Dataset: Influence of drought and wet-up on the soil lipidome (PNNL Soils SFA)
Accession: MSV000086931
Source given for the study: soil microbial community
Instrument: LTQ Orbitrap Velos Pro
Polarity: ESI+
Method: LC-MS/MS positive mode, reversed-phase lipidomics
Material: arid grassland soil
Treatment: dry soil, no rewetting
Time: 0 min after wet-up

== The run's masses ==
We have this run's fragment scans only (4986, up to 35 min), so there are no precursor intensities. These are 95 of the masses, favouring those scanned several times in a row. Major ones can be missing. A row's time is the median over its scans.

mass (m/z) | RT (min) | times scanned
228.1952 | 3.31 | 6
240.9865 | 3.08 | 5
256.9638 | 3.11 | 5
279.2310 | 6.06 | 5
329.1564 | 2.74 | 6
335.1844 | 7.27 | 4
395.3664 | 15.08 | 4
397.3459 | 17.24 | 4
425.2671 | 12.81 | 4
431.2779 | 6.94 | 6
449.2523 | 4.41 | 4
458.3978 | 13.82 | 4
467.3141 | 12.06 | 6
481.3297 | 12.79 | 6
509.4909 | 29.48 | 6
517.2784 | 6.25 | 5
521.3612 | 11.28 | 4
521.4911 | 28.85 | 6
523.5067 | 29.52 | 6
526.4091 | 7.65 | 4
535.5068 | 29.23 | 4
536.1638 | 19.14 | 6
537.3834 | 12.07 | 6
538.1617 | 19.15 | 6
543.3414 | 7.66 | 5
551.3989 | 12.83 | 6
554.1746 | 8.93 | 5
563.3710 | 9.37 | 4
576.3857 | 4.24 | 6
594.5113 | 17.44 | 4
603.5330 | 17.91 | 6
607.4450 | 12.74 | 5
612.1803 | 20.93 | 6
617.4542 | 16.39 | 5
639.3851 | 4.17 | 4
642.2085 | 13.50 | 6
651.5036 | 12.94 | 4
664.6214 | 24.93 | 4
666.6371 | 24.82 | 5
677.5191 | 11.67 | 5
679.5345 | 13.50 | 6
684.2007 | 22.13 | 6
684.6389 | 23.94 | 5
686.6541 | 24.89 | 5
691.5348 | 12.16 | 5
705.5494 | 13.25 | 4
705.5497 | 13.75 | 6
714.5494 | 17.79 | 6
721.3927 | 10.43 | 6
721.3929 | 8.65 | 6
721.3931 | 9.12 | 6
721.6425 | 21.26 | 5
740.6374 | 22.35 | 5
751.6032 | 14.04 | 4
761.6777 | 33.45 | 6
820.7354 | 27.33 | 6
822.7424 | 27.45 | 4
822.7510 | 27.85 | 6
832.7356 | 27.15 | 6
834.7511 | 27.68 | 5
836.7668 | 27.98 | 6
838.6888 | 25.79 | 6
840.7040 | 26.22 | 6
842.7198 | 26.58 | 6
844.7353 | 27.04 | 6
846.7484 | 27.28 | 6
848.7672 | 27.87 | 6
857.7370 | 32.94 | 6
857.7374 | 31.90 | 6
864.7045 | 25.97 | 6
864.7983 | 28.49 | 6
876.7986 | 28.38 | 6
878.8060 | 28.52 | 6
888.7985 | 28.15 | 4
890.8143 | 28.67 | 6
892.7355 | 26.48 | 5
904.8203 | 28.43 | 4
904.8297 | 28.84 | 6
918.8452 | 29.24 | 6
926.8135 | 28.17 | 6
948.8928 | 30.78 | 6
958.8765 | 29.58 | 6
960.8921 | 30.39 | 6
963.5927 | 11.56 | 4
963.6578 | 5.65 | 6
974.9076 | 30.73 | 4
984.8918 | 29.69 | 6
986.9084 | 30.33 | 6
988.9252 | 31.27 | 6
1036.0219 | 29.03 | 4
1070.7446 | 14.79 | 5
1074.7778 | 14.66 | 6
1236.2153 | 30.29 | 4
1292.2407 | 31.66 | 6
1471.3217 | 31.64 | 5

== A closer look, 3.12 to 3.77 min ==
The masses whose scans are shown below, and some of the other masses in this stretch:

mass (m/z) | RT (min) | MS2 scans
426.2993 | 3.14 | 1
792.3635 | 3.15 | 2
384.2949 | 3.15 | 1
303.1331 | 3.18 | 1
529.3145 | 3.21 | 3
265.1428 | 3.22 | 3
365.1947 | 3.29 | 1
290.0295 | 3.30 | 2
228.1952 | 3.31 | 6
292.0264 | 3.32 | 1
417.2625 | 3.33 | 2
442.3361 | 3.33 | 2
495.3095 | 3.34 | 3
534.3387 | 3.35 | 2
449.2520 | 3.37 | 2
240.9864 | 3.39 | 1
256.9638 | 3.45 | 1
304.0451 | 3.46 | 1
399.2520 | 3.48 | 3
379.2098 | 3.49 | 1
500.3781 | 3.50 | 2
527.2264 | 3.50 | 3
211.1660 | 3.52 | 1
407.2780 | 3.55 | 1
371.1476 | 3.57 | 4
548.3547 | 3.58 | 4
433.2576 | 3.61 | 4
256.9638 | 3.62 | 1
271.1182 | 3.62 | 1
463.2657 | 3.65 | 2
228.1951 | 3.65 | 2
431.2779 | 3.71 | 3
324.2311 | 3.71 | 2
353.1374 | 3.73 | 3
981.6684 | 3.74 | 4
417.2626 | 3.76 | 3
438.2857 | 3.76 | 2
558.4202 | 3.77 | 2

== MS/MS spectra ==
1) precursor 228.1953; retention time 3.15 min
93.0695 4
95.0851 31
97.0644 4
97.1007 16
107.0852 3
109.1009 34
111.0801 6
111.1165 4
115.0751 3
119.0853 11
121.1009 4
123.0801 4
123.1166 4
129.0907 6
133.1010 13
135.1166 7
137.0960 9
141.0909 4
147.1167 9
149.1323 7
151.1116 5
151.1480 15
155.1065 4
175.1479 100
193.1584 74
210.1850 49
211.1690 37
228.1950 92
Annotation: The ion is C13H26NO2+.
Annotated peaks: 228.1950 precursor | 211.1690 C13H23O2+ (loss of NH3) | 210.1850 C13H24NO+ (loss of H2O) | 193.1584 C13H21O+ (loss of H2O + NH3) | 175.1479 C13H19+ (loss of 2 H2O + NH3) | 151.1480 C11H19+ (loss of C2H7NO2) | 151.1116 C10H15O+ | 149.1323 C11H17+ | 147.1167 C11H15+ | 135.1166 C10H15+ | 133.1010 C10H13+ | 129.0907 C7H13O2+ (loss of C6H13N) | 123.1166 C9H15+ | 119.0853 C9H11+ | 111.1165 C8H15+ | 111.0801 C7H11O+ | 109.1009 C8H13+ | 97.1007 C7H13+ | 95.0851 C7H11+

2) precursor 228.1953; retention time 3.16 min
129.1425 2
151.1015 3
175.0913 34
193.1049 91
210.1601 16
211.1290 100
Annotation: The ion is C13H26NO2+. A better scan would help confirm this. Some main peaks are unassigned, so the spectrum may be mixed.

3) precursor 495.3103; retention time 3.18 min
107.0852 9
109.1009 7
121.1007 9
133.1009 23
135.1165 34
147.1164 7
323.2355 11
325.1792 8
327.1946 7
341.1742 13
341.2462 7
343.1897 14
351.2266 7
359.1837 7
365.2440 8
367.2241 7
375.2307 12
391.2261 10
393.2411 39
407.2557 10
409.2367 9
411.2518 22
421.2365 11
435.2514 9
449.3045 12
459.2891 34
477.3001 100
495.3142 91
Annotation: Mass differences fit H2O to 477.3001, 2 H2O to 459.2891, CH2O2 to 449.3045. Ranked ion formulas (unconfirmed): C31H43O5+, score 0.87. If C31H43O5+: fragment formulas: 477.3001 C31H41O4+, 459.2891 C31H39O3+, 449.3045 C30H41O3+, 435.2514 C28H35O4+, 421.2365 C27H33O4+, 411.2518 C26H35O4+, 409.2367 C26H33O4+, 407.2557 C27H35O3+, 393.2411 C26H33O3+, 391.2261 C26H31O3+, 375.2307 C26H31O2+, 367.2241 C24H31O3+, 359.1837 C21H27O5+, 343.1897 C21H27O4+, 341.2462 C23H33O2+, 341.1742 C21H25O4+, 327.1946 C21H27O3+, 325.1792 C21H25O3+, 323.2355 C23H31O+, 147.1164 C11H15+, 135.1165 C10H15+, 133.1009 C10H13+, 121.1007 C9H13+, 109.1009 C8H13+, 107.0852 C8H11+. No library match.

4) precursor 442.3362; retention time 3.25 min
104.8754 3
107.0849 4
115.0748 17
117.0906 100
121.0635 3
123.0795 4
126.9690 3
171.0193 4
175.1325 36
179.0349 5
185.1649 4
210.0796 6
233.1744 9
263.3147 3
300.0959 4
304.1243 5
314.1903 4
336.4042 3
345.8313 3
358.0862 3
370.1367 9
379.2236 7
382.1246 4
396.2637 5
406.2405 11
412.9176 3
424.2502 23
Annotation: [M+NH4]+ of C21H44O8, probably PPG (7), CC(O)COC(C)COC(C)COC(C)COC(C)COC(C)COC(C)CO.
Annotated peaks: 233.1744 C12H25O4+ | 175.1325 C9H19O3+ | 123.0795 C8H11O+ | 117.0906 C6H13O2+ | 115.0748 C6H11O2+
Ranked candidates for C21H44O8 [M+NH4]+: PPG (7), CC(O)COC(C)COC(C)COC(C)COC(C)COC(C)COC(C)CO: 0.74 | none of these: 0.26

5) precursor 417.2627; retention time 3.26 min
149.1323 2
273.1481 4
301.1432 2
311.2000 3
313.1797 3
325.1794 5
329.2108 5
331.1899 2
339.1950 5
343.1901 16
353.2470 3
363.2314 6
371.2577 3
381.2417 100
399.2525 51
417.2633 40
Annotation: The ion is C25H37O5+.
Annotated peaks: 417.2633 precursor | 399.2525 C25H35O4+ (loss of H2O) | 381.2417 C25H33O3+ (loss of 2 H2O) | 363.2314 C25H31O2+ (loss of 3 H2O) | 343.1901 C21H27O4+ (loss of C4H10O) | 339.1950 C22H27O3+ | 329.2108 C21H29O3+ (loss of C4H8O2) | 273.1481 C17H21O3+

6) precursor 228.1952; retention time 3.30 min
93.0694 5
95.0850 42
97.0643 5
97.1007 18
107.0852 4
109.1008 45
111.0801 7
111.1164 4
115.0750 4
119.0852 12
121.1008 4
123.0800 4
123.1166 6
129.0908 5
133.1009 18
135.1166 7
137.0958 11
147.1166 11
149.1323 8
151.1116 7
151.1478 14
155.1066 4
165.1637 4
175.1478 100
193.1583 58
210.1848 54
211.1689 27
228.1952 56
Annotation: The ion is C13H26NO2+.
Annotated peaks: 228.1952 precursor | 211.1689 C13H23O2+ (loss of NH3) | 210.1848 C13H24NO+ (loss of H2O) | 193.1583 C13H21O+ (loss of H2O + NH3) | 175.1478 C13H19+ (loss of 2 H2O + NH3) | 165.1637 C12H21+ (loss of CH5NO2) | 155.1066 C9H15O2+ (loss of C4H11N) | 151.1478 C11H19+ (loss of C2H7NO2) | 151.1116 C10H15O+ | 149.1323 C11H17+ | 147.1166 C11H15+ | 135.1166 C10H15+ | 133.1009 C10H13+ | 129.0908 C7H13O2+ (loss of C6H13N) | 123.1166 C9H15+ | 123.0800 C8H11O+ | 121.1008 C9H13+ | 119.0852 C9H11+ | 115.0750 C6H11O2+ | 111.1164 C8H15+ | 111.0801 C7H11O+ | 109.1008 C8H13+ | 97.1007 C7H13+ | 97.0643 C6H9O+ | 95.0850 C7H11+ | 93.0694 C7H9+

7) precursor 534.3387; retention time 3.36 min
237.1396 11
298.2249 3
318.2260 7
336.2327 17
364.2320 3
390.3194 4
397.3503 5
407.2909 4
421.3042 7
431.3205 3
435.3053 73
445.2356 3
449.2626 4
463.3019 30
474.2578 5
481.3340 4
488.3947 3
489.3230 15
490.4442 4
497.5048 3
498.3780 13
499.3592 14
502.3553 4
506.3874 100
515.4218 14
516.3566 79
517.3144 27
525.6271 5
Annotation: Ion formula probably C26H44N7O5+. A better scan would help confirm this.

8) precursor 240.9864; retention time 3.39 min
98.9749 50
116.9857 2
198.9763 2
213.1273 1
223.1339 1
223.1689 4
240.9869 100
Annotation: Likely inorganic or metal-containing ion.

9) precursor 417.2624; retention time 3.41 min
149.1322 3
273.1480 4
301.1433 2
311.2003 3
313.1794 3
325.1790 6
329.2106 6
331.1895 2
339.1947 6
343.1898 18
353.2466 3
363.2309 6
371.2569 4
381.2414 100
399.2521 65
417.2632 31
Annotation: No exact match. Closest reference: 12-Ketolithocholic acid, CC(CCC(=O)O)C1CCC2C3CCC4CC(O)CCC4(C)C3CC(=O)C12C ([M+H-H2O]+ 373.2737), shifted by +43.9898 (+CO2). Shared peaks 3, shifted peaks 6. Ion formula C25H37O5+. The link is tentative.
Annotated peaks: 417.2632 precursor | 399.2521 C25H35O4+ (loss of H2O) | 381.2414 C25H33O3+ (loss of 2 H2O) | 371.2569 C24H35O3+ (loss of CH2O2) | 363.2309 C25H31O2+ (loss of 3 H2O) | 353.2466 C24H33O2+ (loss of CH2O2 + H2O) | 329.2106 C21H29O3+ (loss of C4H8O2) | 311.2003 C21H27O2+ | 273.1480 C17H21O3+ | 149.1322 C11H17+

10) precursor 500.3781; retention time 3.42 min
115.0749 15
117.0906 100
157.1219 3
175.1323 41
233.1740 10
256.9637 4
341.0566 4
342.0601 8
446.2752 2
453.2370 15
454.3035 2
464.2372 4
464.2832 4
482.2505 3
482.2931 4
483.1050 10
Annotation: [M+NH4]+ of C24H50O9, probably PPG (8), CC(O)COC(C)COC(C)COC(C)COC(C)COC(C)COC(C)COC(C)CO. Class: Organooxygen compounds.
Annotated peaks: 233.1740 C12H25O4+ | 175.1323 C9H19O3+ | 117.0906 C6H13O2+ | 115.0749 C6H11O2+
Ranked candidates for C24H50O9 [M+NH4]+: PPG (8), CC(O)COC(C)COC(C)COC(C)COC(C)COC(C)COC(C)COC(C)CO: 0.87 | none of these: 0.13

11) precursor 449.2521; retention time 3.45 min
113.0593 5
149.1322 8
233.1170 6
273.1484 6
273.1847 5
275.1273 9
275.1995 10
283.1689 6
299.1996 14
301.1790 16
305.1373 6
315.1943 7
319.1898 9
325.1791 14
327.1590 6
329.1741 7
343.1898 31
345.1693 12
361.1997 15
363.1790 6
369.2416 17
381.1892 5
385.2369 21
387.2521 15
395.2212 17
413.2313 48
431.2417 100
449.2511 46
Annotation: Likely formula C25H36O7 ([M+H]+, ion C25H37O7+).
Annotated peaks: 449.2511 precursor | 431.2417 C25H35O6+ (loss of H2O) | 413.2313 C25H33O5+ (loss of 2 H2O) | 395.2212 C25H31O4+ (loss of 3 H2O) | 387.2521 C24H35O4+ (loss of CH2O3) | 385.2369 C24H33O4+ (loss of CH2O2 + H2O) | 381.1892 C20H29O7+ (loss of C5H8) | 369.2416 C24H33O3+ (loss of CH4O4) | 363.1790 C20H27O6+ (loss of C5H10O) | 361.1997 C21H29O5+ (loss of C4H8O2) | 345.1693 C20H25O5+ | 343.1898 C21H27O4+ | 329.1741 C20H25O4+ | 319.1898 C19H27O4+ | 315.1943 C20H27O3+ | 305.1373 C17H21O5+ | 301.1790 C19H25O3+ | 299.1996 C20H27O2+ | 283.1689 C19H23O2+ | 275.1995 C18H27O2+ | 275.1273 C16H19O4+ | 273.1847 C18H25O2+ | 273.1484 C17H21O3+ | 233.1170 C14H17O3+ | 149.1322 C11H17+ | 113.0593 C6H9O2+

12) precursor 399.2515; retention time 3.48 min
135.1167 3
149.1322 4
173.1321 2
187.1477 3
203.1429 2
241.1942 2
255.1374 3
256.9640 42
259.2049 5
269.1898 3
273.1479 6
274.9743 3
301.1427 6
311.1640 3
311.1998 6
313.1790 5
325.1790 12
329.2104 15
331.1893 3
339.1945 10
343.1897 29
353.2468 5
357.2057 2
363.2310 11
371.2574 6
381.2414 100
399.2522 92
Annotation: Likely formula C25H34O4 ([M+H]+, ion C25H35O4+).
Annotated peaks: 399.2522 precursor | 381.2414 C25H33O3+ (loss of H2O) | 371.2574 C24H35O3+ (loss of CO) | 363.2310 C25H31O2+ (loss of 2 H2O) | 353.2468 C24H33O2+ (loss of CH2O2) | 343.1897 C21H27O4+ (loss of C4H8) | 339.1945 C22H27O3+ (loss of C3H8O) | 329.2104 C21H29O3+ (loss of C4H6O) | 325.1790 C21H25O3+ (loss of C4H10O) | 313.1790 C20H25O3+ (loss of C5H10O) | 311.1998 C21H27O2+ (loss of C4H8O2) | 301.1427 C18H21O4+ (loss of C7H14) | 273.1479 C17H21O3+ | 259.2049 C18H27O+
Ranked candidates for C25H34O4 [M+H]+: C=C(C)C1CC23C(=O)C(C(=O)C(C)C)=C(O)C(CC=C(C)C)(CC2C1(C)C)C3=O: 0.14 | CC(C)=CCC1(CC=C(C)C)C(=O)C(C(=O)C(C)C)=C(O)C2=C1OC(C)(C)C=C2: 0.05 | none of these: 0.81

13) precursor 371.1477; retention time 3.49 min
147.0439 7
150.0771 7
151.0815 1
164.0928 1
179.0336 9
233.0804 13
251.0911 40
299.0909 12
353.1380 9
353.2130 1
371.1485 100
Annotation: The ion is C21H23O6+.
Annotated peaks: 371.1485 precursor | 353.1380 C21H21O5+ (loss of H2O) | 299.0909 C17H15O5+ (loss of C4H8O) | 251.0911 C13H15O5+ | 233.0804 C13H13O4+ | 179.0336 C9H7O4+ | 147.0439 C9H7O2+

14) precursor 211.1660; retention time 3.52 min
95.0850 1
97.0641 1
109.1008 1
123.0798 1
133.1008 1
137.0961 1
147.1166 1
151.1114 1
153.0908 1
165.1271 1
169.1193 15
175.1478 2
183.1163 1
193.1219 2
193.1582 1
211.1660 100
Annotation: Mass differences fit C3H6 to 169.1193. Fragments with one fitting formula: 151.1114 C10H15O+. Ranked ion formulas (unconfirmed): C11H24NaO2+, score 0.09. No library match.

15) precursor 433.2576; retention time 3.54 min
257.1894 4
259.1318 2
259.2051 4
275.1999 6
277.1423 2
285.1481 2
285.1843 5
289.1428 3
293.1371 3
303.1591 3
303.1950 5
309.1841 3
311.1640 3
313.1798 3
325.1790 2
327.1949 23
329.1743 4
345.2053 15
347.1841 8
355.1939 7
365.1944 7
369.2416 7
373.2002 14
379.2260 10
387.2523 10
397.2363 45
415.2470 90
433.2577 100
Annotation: The ion is C25H37O6+.
Annotated peaks: 433.2577 precursor | 415.2470 C25H35O5+ (loss of H2O) | 397.2363 C25H33O4+ (loss of 2 H2O) | 387.2523 C24H35O4+ (loss of CH2O2) | 379.2260 C25H31O3+ (loss of 3 H2O) | 373.2002 C22H29O5+ (loss of C3H8O) | 369.2416 C24H33O3+ (loss of CH2O2 + H2O) | 365.1944 C20H29O6+ (loss of C5H8) | 347.1841 C20H27O5+ (loss of C5H10O) | 345.2053 C21H29O4+ (loss of C4H8O2) | 327.1949 C21H27O3+ | 303.1950 C19H27O3+ | 285.1843 C19H25O2+ | 275.1999 C18H27O2+ | 259.2051 C18H27O+

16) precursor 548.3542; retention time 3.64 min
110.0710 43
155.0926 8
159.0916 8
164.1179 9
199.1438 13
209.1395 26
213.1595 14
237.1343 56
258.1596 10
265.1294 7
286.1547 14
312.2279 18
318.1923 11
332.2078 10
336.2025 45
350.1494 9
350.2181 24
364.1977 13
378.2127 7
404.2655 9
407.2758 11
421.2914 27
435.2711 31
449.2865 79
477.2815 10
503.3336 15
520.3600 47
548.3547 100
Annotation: Likely formula C27H45N7O5 ([M+H]+, ion C27H46N7O5+).
Annotated peaks: 548.3547 precursor | 520.3600 C26H46N7O4+ (loss of CO) | 503.3336 C26H43N6O4+ (loss of CH3NO) | 477.2815 C23H37N6O5+ (loss of C4H9N) | 449.2865 C22H37N6O4+ (loss of C5H9NO) | 435.2711 C21H35N6O4+ | 407.2758 C20H35N6O3+ | 378.2127 C18H28N5O4+ | 364.1977 C17H26N5O4+ | 350.2181 C17H28N5O3+ | 336.2025 C16H26N5O3+ | 332.2078 C17H26N5O2+ | 318.1923 C16H24N5O2+ | 312.2279 C16H30N3O3+ | 286.1547 C16H20N3O2+ | 265.1294 C12H17N4O3+ | 258.1596 C15H20N3O+ | 237.1343 C11H17N4O2+ | 213.1595 C11H21N2O2+ | 209.1395 C10H17N4O+ | 199.1438 C10H19N2O2+ | 164.1179 C9H14N3+ | 159.0916 C10H11N2+ | 155.0926 C6H11N4O+ | 110.0710 C5H8N3+

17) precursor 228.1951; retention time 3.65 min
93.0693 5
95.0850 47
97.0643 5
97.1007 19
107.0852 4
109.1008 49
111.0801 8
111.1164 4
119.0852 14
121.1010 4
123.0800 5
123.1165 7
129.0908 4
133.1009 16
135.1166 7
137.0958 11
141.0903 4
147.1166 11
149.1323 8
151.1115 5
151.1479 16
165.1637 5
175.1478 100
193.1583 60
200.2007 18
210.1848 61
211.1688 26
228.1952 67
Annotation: The ion is C13H26NO2+.
Annotated peaks: 228.1952 precursor | 211.1688 C13H23O2+ (loss of NH3) | 210.1848 C13H24NO+ (loss of H2O) | 200.2007 C12H26NO+ (loss of CO) | 193.1583 C13H21O+ (loss of H2O + NH3) | 175.1478 C13H19+ (loss of 2 H2O + NH3) | 165.1637 C12H21+ (loss of CH5NO2) | 151.1479 C11H19+ (loss of C2H7NO2) | 151.1115 C10H15O+ | 149.1323 C11H17+ | 147.1166 C11H15+ | 135.1166 C10H15+ | 133.1009 C10H13+ | 129.0908 C7H13O2+ (loss of C6H13N) | 123.1165 C9H15+ | 123.0800 C8H11O+ | 121.1010 C9H13+ | 119.0852 C9H11+ | 111.1164 C8H15+ | 111.0801 C7H11O+ | 109.1008 C8H13+ | 107.0852 C8H11+ | 97.1007 C7H13+ | 97.0643 C6H9O+ | 95.0850 C7H11+ | 93.0693 C7H9+

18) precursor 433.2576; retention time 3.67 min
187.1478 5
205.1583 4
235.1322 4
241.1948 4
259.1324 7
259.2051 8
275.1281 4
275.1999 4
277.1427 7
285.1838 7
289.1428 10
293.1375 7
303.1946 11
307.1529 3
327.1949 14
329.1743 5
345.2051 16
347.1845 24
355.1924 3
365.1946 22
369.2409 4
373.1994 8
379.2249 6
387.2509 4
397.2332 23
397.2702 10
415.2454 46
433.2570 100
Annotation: Likely formula C25H36O6 ([M+H]+, ion C25H37O6+).
Annotated peaks: 433.2570 precursor | 415.2454 C25H35O5+ (loss of H2O) | 387.2509 C24H35O4+ (loss of CH2O2) | 379.2249 C25H31O3+ (loss of 3 H2O) | 373.1994 C22H29O5+ (loss of C3H8O) | 369.2409 C24H33O3+ (loss of CH2O2 + H2O) | 365.1946 C20H29O6+ (loss of C5H8) | 347.1845 C20H27O5+ (loss of C5H10O) | 345.2051 C21H29O4+ (loss of C4H8O2) | 329.1743 C20H25O4+ | 327.1949 C21H27O3+ | 307.1529 C17H23O5+ | 303.1946 C19H27O3+ | 293.1375 C16H21O5+ | 289.1428 C17H21O4+ | 285.1838 C19H25O2+ | 277.1427 C16H21O4+ | 275.1999 C18H27O2+ | 275.1281 C16H19O4+ | 259.2051 C18H27O+ | 259.1324 C16H19O3+ | 241.1948 C18H25+ | 235.1322 C14H19O3+ | 205.1583 C14H21O+ | 187.1478 C14H19+
Ranked candidates for C25H36O6 [M+H]+: Colupdox a, CC(C)=CCC12CC(C(C)(C)O)OC1=C(CC1OC1(C)C)C(O)=C(C(=O)C(C)C)C2=O: 0.23 | none of these: 0.77

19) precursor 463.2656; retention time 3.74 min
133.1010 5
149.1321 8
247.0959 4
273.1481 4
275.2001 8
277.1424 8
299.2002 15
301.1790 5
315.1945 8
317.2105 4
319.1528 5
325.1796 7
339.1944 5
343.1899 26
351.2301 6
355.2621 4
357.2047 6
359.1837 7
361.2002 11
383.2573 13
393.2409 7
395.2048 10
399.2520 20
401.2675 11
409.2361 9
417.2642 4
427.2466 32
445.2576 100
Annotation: Ranked ion formulas (unconfirmed): C26H39O7+, score 0.82. If C26H39O7+: fragments: 445.2576 C26H37O6+, 427.2466 C26H35O5+, 417.2642 C25H37O5+, 409.2361 C26H33O4+, 401.2675 C25H37O4+, 399.2520 C25H35O4+, 395.2048 C21H31O7+, 383.2573 C25H35O3+, 361.2002 C21H29O5+, 359.1837 C21H27O5+, 357.2047 C22H29O4+, 355.2621 C24H35O2+, 351.2301 C24H31O2+, 343.1899 C21H27O4+, 319.1528 C18H23O5+, 315.1945 C20H27O3+, 301.1790 C19H25O3+, 299.2002 C20H27O2+, 277.1424 C16H21O4+, 275.2001 C18H27O2+, 247.0959 C14H15O4+, 149.1321 C11H17+, 133.1010 C10H13+. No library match.

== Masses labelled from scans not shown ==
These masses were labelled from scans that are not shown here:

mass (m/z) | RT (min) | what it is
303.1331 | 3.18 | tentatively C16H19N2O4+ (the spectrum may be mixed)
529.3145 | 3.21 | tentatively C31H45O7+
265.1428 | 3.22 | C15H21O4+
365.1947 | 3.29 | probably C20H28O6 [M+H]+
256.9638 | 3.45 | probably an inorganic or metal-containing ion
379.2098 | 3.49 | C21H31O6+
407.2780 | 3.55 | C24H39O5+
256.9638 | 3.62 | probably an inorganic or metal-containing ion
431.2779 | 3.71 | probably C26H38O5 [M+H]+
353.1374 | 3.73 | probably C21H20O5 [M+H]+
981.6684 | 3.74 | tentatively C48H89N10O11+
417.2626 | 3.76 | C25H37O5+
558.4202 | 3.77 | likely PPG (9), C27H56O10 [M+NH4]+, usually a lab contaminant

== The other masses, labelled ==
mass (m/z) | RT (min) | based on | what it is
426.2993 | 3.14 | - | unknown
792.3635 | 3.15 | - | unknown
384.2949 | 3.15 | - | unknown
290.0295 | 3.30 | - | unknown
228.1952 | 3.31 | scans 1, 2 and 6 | C13H26NO2+
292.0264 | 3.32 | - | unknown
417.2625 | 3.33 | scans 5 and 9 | C25H37O5+
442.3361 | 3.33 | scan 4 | likely PPG (7), C21H44O8 [M+NH4]+, usually a lab contaminant
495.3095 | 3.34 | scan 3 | unknown
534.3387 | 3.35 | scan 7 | tentatively C26H44N7O5+
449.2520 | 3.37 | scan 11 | probably C25H36O7 [M+H]+
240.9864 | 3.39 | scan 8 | probably an inorganic or metal-containing ion
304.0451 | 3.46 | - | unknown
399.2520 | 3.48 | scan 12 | probably C25H34O4 [M+H]+
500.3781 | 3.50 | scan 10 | likely PPG (8), C24H50O9 [M+NH4]+, usually a lab contaminant
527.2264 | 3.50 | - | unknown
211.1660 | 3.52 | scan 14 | unknown
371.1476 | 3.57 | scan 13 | C21H23O6+
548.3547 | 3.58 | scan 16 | probably C27H45N7O5 [M+H]+
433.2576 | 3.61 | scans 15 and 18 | probably C25H36O6 [M+H]+
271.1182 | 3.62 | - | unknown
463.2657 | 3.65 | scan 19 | unknown
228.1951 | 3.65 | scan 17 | C13H26NO2+
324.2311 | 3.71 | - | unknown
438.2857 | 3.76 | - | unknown